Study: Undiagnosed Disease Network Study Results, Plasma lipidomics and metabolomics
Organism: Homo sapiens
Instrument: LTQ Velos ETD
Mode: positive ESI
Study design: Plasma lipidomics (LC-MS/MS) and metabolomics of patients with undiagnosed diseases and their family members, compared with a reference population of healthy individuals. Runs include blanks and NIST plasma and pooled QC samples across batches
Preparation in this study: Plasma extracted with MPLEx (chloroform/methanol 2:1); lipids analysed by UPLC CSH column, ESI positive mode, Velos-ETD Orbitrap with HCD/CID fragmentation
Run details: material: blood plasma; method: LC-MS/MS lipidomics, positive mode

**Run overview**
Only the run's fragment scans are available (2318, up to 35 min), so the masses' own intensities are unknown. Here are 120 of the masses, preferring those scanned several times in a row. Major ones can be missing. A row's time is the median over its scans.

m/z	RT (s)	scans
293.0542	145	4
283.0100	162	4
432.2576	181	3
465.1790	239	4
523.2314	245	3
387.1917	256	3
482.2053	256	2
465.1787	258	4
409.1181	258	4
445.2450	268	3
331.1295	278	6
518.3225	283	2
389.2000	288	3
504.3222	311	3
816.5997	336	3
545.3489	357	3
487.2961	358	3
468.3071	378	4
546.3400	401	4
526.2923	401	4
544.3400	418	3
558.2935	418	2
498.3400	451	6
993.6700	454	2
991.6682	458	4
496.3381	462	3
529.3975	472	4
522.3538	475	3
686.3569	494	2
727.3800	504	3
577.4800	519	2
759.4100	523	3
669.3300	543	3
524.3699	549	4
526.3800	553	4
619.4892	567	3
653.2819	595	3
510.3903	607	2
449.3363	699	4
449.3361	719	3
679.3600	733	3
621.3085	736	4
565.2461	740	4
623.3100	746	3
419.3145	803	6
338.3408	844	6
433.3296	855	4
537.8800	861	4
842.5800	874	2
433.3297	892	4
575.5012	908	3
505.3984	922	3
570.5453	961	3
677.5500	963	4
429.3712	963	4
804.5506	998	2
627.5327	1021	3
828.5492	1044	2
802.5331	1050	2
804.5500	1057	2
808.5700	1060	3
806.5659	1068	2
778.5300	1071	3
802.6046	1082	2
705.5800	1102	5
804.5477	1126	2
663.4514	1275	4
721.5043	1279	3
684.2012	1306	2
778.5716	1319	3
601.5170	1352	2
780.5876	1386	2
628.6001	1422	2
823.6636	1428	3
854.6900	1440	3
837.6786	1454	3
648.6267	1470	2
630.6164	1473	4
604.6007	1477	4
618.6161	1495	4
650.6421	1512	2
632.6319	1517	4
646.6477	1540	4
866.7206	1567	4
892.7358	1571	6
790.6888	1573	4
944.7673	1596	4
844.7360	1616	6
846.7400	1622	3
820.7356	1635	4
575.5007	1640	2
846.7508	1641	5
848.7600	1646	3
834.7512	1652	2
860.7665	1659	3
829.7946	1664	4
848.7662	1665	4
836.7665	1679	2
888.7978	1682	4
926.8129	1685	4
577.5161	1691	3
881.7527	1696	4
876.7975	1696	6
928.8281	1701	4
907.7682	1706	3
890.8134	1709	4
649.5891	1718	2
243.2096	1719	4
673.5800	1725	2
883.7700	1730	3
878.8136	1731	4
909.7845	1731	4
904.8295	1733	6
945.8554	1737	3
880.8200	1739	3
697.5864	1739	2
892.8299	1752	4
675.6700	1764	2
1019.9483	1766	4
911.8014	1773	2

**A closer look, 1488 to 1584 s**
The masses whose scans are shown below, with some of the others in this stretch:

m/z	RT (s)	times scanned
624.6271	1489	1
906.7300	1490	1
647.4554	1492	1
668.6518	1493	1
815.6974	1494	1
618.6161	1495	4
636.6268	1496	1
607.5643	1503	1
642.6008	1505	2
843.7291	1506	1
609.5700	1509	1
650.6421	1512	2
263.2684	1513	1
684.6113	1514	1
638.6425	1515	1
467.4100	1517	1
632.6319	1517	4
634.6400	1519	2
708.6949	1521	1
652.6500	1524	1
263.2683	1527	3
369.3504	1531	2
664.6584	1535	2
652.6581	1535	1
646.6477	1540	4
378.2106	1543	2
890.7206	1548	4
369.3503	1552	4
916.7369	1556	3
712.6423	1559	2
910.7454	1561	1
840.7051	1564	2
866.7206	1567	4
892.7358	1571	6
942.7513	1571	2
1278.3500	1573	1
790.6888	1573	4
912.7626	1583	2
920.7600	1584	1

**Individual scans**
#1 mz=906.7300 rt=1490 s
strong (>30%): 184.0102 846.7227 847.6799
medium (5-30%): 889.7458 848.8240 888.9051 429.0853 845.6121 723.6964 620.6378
Ion formula probably C54H101NO7P+. A better scan would help confirm this. Estimated probability 0.71.
Peak formulas, by exact mass:
  723.6964 = C50H91O2+
  846.7227 = C53H99O5P+•
  847.6799 = C51H94NO6P+•

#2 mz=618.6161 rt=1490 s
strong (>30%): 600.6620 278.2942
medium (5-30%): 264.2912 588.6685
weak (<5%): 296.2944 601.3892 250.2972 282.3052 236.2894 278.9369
Likely inorganic or metal-containing ion. Estimated probability 0.80.

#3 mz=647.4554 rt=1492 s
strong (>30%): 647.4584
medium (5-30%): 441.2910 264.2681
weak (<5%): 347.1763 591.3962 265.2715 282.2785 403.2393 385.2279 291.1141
C42H64O3P+; most likely C42H63O3P as [M+H]+. No structure assigned. Estimated probability 0.85.
Peak formulas, by exact mass:
  291.1141 = C16H20O3P+
  347.1763 = C20H28O3P+
  403.2393 = C24H36O3P+
  591.3962 = C38H56O3P+
  647.4584 = C42H64O3P+ precursor

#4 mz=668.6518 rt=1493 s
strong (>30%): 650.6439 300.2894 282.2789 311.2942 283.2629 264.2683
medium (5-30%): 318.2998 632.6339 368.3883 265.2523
Likely the lipid Cer 42:0;O3 (C42H85NO4, [M+H]+). Estimated probability 0.75.
Peak formulas, by exact mass:
  264.2683 = C18H34N+
  265.2523 = C18H33O+
  282.2789 = C18H36NO+
  283.2629 = C18H35O2+
  300.2894 = C18H38NO2+
  311.2942 = C20H39O2+
  318.2998 = C18H40NO3+
  368.3883 = C24H50NO+
  632.6339 = C42H82NO2+
  650.6439 = C42H84NO3+

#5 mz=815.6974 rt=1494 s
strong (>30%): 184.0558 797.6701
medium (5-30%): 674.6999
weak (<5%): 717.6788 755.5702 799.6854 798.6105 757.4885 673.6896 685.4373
Ion formula probably C47H96N2O6P+. A better scan would help confirm this.

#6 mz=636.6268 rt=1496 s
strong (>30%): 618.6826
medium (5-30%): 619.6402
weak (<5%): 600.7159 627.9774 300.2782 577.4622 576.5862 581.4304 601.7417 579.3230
Likely inorganic or metal-containing ion. Estimated probability 0.80.

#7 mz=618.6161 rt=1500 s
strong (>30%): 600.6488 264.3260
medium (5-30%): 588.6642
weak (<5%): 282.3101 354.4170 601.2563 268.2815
Ion formula probably C41H80NO2+. A better scan would help confirm this. Some main peaks are unassigned, so the spectrum may be mixed.

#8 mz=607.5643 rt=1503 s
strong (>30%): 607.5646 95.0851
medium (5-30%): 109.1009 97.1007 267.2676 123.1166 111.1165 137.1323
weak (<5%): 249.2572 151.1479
Composition C39H75O4+; not identified further. Estimated probability 1.00. Likely class: Glycerolipids.
Peak formulas, by exact mass:
  95.0851 = C7H11+
  97.1007 = C7H13+
  109.1009 = C8H13+
  111.1165 = C8H15+
  123.1166 = C9H15+
  137.1323 = C10H17+
  151.1479 = C11H19+
  249.2572 = C18H33+
  267.2676 = C18H35O+
  607.5646 = C39H75O4+ precursor

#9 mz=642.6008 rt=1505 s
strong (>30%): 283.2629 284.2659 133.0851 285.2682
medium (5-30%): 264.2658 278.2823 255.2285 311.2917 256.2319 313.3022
Ion formula probably C39H80NO5+. A better scan would help confirm this.

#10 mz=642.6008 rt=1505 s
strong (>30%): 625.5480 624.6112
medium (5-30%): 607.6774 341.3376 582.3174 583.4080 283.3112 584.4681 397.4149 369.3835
Ion formula probably C39H80NO5+.

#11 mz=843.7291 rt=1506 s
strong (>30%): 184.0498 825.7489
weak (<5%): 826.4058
Likely the lipid SM 44:1;O2 (C49H99N2O6P, [M+H]+). A better scan would help confirm this. Estimated probability 0.84.

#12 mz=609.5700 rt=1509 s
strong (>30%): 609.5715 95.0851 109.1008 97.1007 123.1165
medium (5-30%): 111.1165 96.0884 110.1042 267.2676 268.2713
Fragments with one fitting formula: 123.1165 C9H15+, 111.1165 C8H15+, 109.1008 C8H13+, 97.1007 C7H13+, 95.0851 C7H11+. Tentative formulas, best first: C41H73N2O+ 0.12. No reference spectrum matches.

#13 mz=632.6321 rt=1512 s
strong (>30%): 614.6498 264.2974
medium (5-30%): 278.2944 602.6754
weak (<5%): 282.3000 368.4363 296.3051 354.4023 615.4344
Ion formula probably C42H82NO2+. A better scan would help confirm this. Some main peaks are unassigned, so the spectrum may be mixed.

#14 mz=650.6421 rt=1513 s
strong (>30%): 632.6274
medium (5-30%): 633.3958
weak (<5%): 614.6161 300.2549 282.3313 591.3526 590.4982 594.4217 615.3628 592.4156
Ion formula probably C42H84NO3+.

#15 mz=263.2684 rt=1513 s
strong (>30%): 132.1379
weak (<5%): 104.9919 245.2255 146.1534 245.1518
Ion formula probably C14H35N2O2+. Estimated probability 0.74.
Peak formulas, by exact mass:
  132.1379 = C7H18NO+

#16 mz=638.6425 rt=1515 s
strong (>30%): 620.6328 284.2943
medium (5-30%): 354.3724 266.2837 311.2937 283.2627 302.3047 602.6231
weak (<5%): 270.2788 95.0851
Likely the lipid Cer 41:0;O2 (C41H83NO3, [M+H]+). Estimated probability 0.82.
Peak formulas, by exact mass:
  266.2837 = C18H36N+
  283.2627 = C18H35O2+
  284.2943 = C18H38NO+
  302.3047 = C18H40NO2+
  311.2937 = C20H39O2+
  354.3724 = C23H48NO+
  602.6231 = C41H80NO+
  620.6328 = C41H82NO2+

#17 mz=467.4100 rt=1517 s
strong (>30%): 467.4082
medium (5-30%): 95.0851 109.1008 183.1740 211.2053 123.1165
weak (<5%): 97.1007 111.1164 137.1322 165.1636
Composition C29H55O4+; not identified further. Possibly formed in the source. Estimated probability 0.91.
Peak formulas, by exact mass:
  95.0851 = C7H11+
  97.1007 = C7H13+
  109.1008 = C8H13+
  111.1164 = C8H15+
  123.1165 = C9H15+
  137.1322 = C10H17+
  165.1636 = C12H21+
  183.1740 = C12H23O+
  211.2053 = C14H27O+
  467.4082 = C29H55O4+ precursor

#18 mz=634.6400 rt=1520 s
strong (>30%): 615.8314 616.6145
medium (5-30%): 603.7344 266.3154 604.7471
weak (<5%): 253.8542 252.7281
Likely inorganic or metal-containing ion. Estimated probability 0.65.

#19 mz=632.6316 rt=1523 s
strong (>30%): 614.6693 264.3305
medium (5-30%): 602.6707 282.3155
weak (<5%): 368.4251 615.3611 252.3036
Ion formula probably C42H82NO2+. A better scan would help confirm this. Some main peaks are unassigned, so the spectrum may be mixed.

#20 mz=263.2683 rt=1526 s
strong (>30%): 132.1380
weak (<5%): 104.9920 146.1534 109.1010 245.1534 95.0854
Ion formula probably C14H35N2O2+. Estimated probability 0.74.
Peak formulas, by exact mass:
  132.1380 = C7H18NO+

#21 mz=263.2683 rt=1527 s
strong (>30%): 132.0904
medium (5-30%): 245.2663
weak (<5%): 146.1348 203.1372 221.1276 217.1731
Ion formula probably C14H35N2O2+. A better scan would help confirm this.

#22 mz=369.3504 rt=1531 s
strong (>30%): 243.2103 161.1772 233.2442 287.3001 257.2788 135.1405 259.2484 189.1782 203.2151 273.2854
Ion formula probably C27H45+. Some main peaks are unassigned, so the spectrum may be mixed.

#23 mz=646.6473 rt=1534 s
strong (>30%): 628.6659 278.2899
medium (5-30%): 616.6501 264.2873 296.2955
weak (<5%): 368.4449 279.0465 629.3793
Ion formula probably C43H84NO2+. A better scan would help confirm this. Some main peaks are unassigned, so the spectrum may be mixed.

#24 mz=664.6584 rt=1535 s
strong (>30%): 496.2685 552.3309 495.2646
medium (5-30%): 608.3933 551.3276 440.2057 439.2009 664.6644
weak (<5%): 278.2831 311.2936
Ion formula probably C43H86NO3+. Some main peaks are unassigned, so the spectrum may be mixed.

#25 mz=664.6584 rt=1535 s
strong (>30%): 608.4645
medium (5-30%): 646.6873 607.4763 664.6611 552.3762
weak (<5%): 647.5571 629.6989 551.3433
Ion formula probably C43H86NO3+. A better scan would help confirm this. Some main peaks are unassigned, so the spectrum may be mixed.

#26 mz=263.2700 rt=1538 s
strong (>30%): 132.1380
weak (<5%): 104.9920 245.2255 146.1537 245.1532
Ion formula probably C14H35N2O2+. Estimated probability 0.74.
Peak formulas, by exact mass:
  132.1380 = C7H18NO+

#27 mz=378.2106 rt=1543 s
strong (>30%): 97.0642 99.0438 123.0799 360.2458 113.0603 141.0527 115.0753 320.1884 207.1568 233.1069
C17H32NO8+; most likely C17H28O8 as [M+NH4]+. No structure assigned. A better scan would help confirm this. Estimated probability 0.70.
Peak formulas, by exact mass:
  97.0642 = C6H9O+
  99.0438 = C5H7O2+
  113.0603 = C6H9O2+
  115.0753 = C6H11O2+
  123.0799 = C8H11O+

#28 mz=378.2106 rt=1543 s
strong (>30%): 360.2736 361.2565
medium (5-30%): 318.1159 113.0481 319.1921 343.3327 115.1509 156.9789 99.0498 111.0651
Ion formula probably C17H32NO8+. A better scan would help confirm this.

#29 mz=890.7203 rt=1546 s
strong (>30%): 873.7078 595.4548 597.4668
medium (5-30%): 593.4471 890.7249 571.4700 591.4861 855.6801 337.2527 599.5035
Ion formula probably C57H96NO6+. Some main peaks are unassigned, so the spectrum may be mixed.

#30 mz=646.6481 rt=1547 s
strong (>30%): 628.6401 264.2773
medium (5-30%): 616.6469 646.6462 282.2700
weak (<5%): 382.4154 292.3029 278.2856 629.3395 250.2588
Likely the lipid Cer 43:1;O2 (C43H85NO3, [M+H-H2O]+). Estimated probability 0.81.
Peak formulas, by exact mass:
  628.6401 = C43H82NO+
  646.6462 = C43H84NO2+ precursor

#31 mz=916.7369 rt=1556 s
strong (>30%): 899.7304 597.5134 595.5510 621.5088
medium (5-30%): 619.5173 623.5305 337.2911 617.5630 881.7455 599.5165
Ion formula probably C59H98NO6+. Estimated probability 0.62.
Peak formulas, by exact mass:
  617.5630 = C44H73O+
  619.5173 = C38H69NO5+•
  621.5088 = C38H69O6+
  899.7304 = C59H97NO5+•

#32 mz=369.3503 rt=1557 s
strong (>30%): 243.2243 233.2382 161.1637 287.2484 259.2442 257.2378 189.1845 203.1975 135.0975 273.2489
Composition C27H45+; not identified further. A better scan would help confirm this. Some main peaks are unassigned, so the spectrum may be mixed.

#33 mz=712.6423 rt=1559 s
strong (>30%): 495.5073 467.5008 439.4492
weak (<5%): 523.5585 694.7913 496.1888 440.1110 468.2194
Ion formula probably C43H86NO6+. A better scan would help confirm this.

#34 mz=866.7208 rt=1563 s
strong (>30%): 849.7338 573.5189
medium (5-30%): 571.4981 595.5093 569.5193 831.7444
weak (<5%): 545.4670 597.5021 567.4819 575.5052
Ion formula probably C55H96NO6+.

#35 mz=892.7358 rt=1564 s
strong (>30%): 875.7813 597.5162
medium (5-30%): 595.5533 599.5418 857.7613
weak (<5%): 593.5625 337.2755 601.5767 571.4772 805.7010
Ion formula probably C57H98NO6+. Some main peaks are unassigned, so the spectrum may be mixed.

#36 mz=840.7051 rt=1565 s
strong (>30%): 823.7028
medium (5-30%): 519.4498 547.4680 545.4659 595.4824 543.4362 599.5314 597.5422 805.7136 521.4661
Ion formula probably C53H94NO6+. A better scan would help confirm this. Estimated probability 0.78.
Peak formulas, by exact mass:
  597.5422 = C37H73O5+
  823.7028 = C53H93NO5+•

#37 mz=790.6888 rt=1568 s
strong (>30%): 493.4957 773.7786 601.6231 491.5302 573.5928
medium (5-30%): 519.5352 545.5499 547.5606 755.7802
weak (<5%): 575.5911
Composition C49H92NO6+; not identified further. A better scan would help confirm this.

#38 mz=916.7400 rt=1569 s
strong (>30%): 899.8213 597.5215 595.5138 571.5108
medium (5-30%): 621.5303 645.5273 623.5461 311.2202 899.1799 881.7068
Ion formula probably C59H98NO6+. A better scan would help confirm this. Estimated probability 0.74.
Peak formulas, by exact mass:
  311.2202 = C18H31O4+
  571.5108 = C41H65N+•
  597.5215 = C40H69O3+
  621.5303 = C38H71NO5+•

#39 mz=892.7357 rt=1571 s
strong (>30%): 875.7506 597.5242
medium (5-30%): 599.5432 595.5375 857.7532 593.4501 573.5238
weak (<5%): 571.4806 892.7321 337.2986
Ion formula probably C57H98NO6+. A better scan would help confirm this. Some main peaks are unassigned, so the spectrum may be mixed.

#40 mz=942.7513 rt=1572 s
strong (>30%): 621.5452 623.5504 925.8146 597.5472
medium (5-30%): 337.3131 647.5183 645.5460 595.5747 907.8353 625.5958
Composition C61H100NO6+; not identified further. A better scan would help confirm this.

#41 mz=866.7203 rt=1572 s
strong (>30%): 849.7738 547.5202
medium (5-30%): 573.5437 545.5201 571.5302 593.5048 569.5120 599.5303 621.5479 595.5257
Ion formula probably C55H96NO6+.

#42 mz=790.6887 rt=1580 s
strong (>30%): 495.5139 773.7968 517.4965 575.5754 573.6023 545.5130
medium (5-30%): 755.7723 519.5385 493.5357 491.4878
Ion formula probably C49H92NO6+. Estimated probability 0.66.
Peak formulas, by exact mass:
  495.5139 = C33H67O2+
  517.4965 = C35H65O2+
  545.5130 = C33H69O5+
  575.5754 = C39H75O2+

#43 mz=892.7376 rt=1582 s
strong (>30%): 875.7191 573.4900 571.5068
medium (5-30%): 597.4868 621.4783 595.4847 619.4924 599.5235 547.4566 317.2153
Composition C57H98NO6+; not identified further. Estimated probability 0.96.
Peak formulas, by exact mass:
  547.4566 = C34H61NO4+•
  571.5068 = C38H67O3+
  573.4900 = C40H63NO+•
  597.4868 = C39H65O4+
  599.5235 = C36H71O6+
  619.4924 = C38H67O6+

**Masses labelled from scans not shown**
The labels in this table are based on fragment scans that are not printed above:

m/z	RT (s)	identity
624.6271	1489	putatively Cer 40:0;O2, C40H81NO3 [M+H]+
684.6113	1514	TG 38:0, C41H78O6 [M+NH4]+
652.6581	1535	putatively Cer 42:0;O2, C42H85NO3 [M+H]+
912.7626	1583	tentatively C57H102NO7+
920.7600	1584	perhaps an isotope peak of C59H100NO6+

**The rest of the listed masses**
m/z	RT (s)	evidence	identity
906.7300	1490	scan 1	tentatively C54H101NO7P+
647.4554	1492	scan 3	probably C42H63O3P [M+H]+
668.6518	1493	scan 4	likely Cer 42:0;O3, C42H85NO4 [M+H]+
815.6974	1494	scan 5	tentatively C47H96N2O6P+
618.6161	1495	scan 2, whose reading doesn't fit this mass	no label
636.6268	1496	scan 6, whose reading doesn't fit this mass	no label
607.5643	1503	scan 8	C39H75O4+
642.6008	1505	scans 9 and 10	tentatively C39H80NO5+
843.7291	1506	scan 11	likely SM 44:1;O2, C49H99N2O6P [M+H]+
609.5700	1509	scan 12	no label
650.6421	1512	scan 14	tentatively C42H84NO3+
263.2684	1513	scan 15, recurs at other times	tentatively C14H35N2O2+ (perhaps background, or a peak's tail)
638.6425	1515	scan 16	likely Cer 41:0;O2, C41H83NO3 [M+H]+
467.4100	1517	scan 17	probably C29H55O4+
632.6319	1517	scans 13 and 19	tentatively C42H82NO2+ (the spectrum may be mixed)
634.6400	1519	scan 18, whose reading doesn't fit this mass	no label
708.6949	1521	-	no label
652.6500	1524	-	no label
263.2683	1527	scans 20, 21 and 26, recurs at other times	tentatively C14H35N2O2+ (perhaps background, or a peak's tail)
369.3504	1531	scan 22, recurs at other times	tentatively C27H45+ (the spectrum may be mixed) (perhaps background, or a peak's tail)
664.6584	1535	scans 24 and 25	tentatively C43H86NO3+ (the spectrum may be mixed)
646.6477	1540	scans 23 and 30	likely Cer 43:1;O2, C43H85NO3 [M+H-H2O]+
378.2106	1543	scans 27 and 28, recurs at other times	probably C17H28O8 [M+NH4]+ (perhaps background, or a peak's tail)
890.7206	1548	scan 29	tentatively C57H96NO6+ (the spectrum may be mixed)
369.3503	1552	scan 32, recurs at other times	probably C27H45+ (the spectrum may be mixed) (perhaps background, or a peak's tail)
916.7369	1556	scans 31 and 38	tentatively C59H98NO6+
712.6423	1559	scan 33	tentatively C43H86NO6+
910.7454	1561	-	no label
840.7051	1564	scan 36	tentatively C53H94NO6+
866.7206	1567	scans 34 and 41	tentatively C55H96NO6+
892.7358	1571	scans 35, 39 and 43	tentatively C57H98NO6+ (the spectrum may be mixed)
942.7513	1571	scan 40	probably C61H100NO6+
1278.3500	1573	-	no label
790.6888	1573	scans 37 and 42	probably C49H92NO6+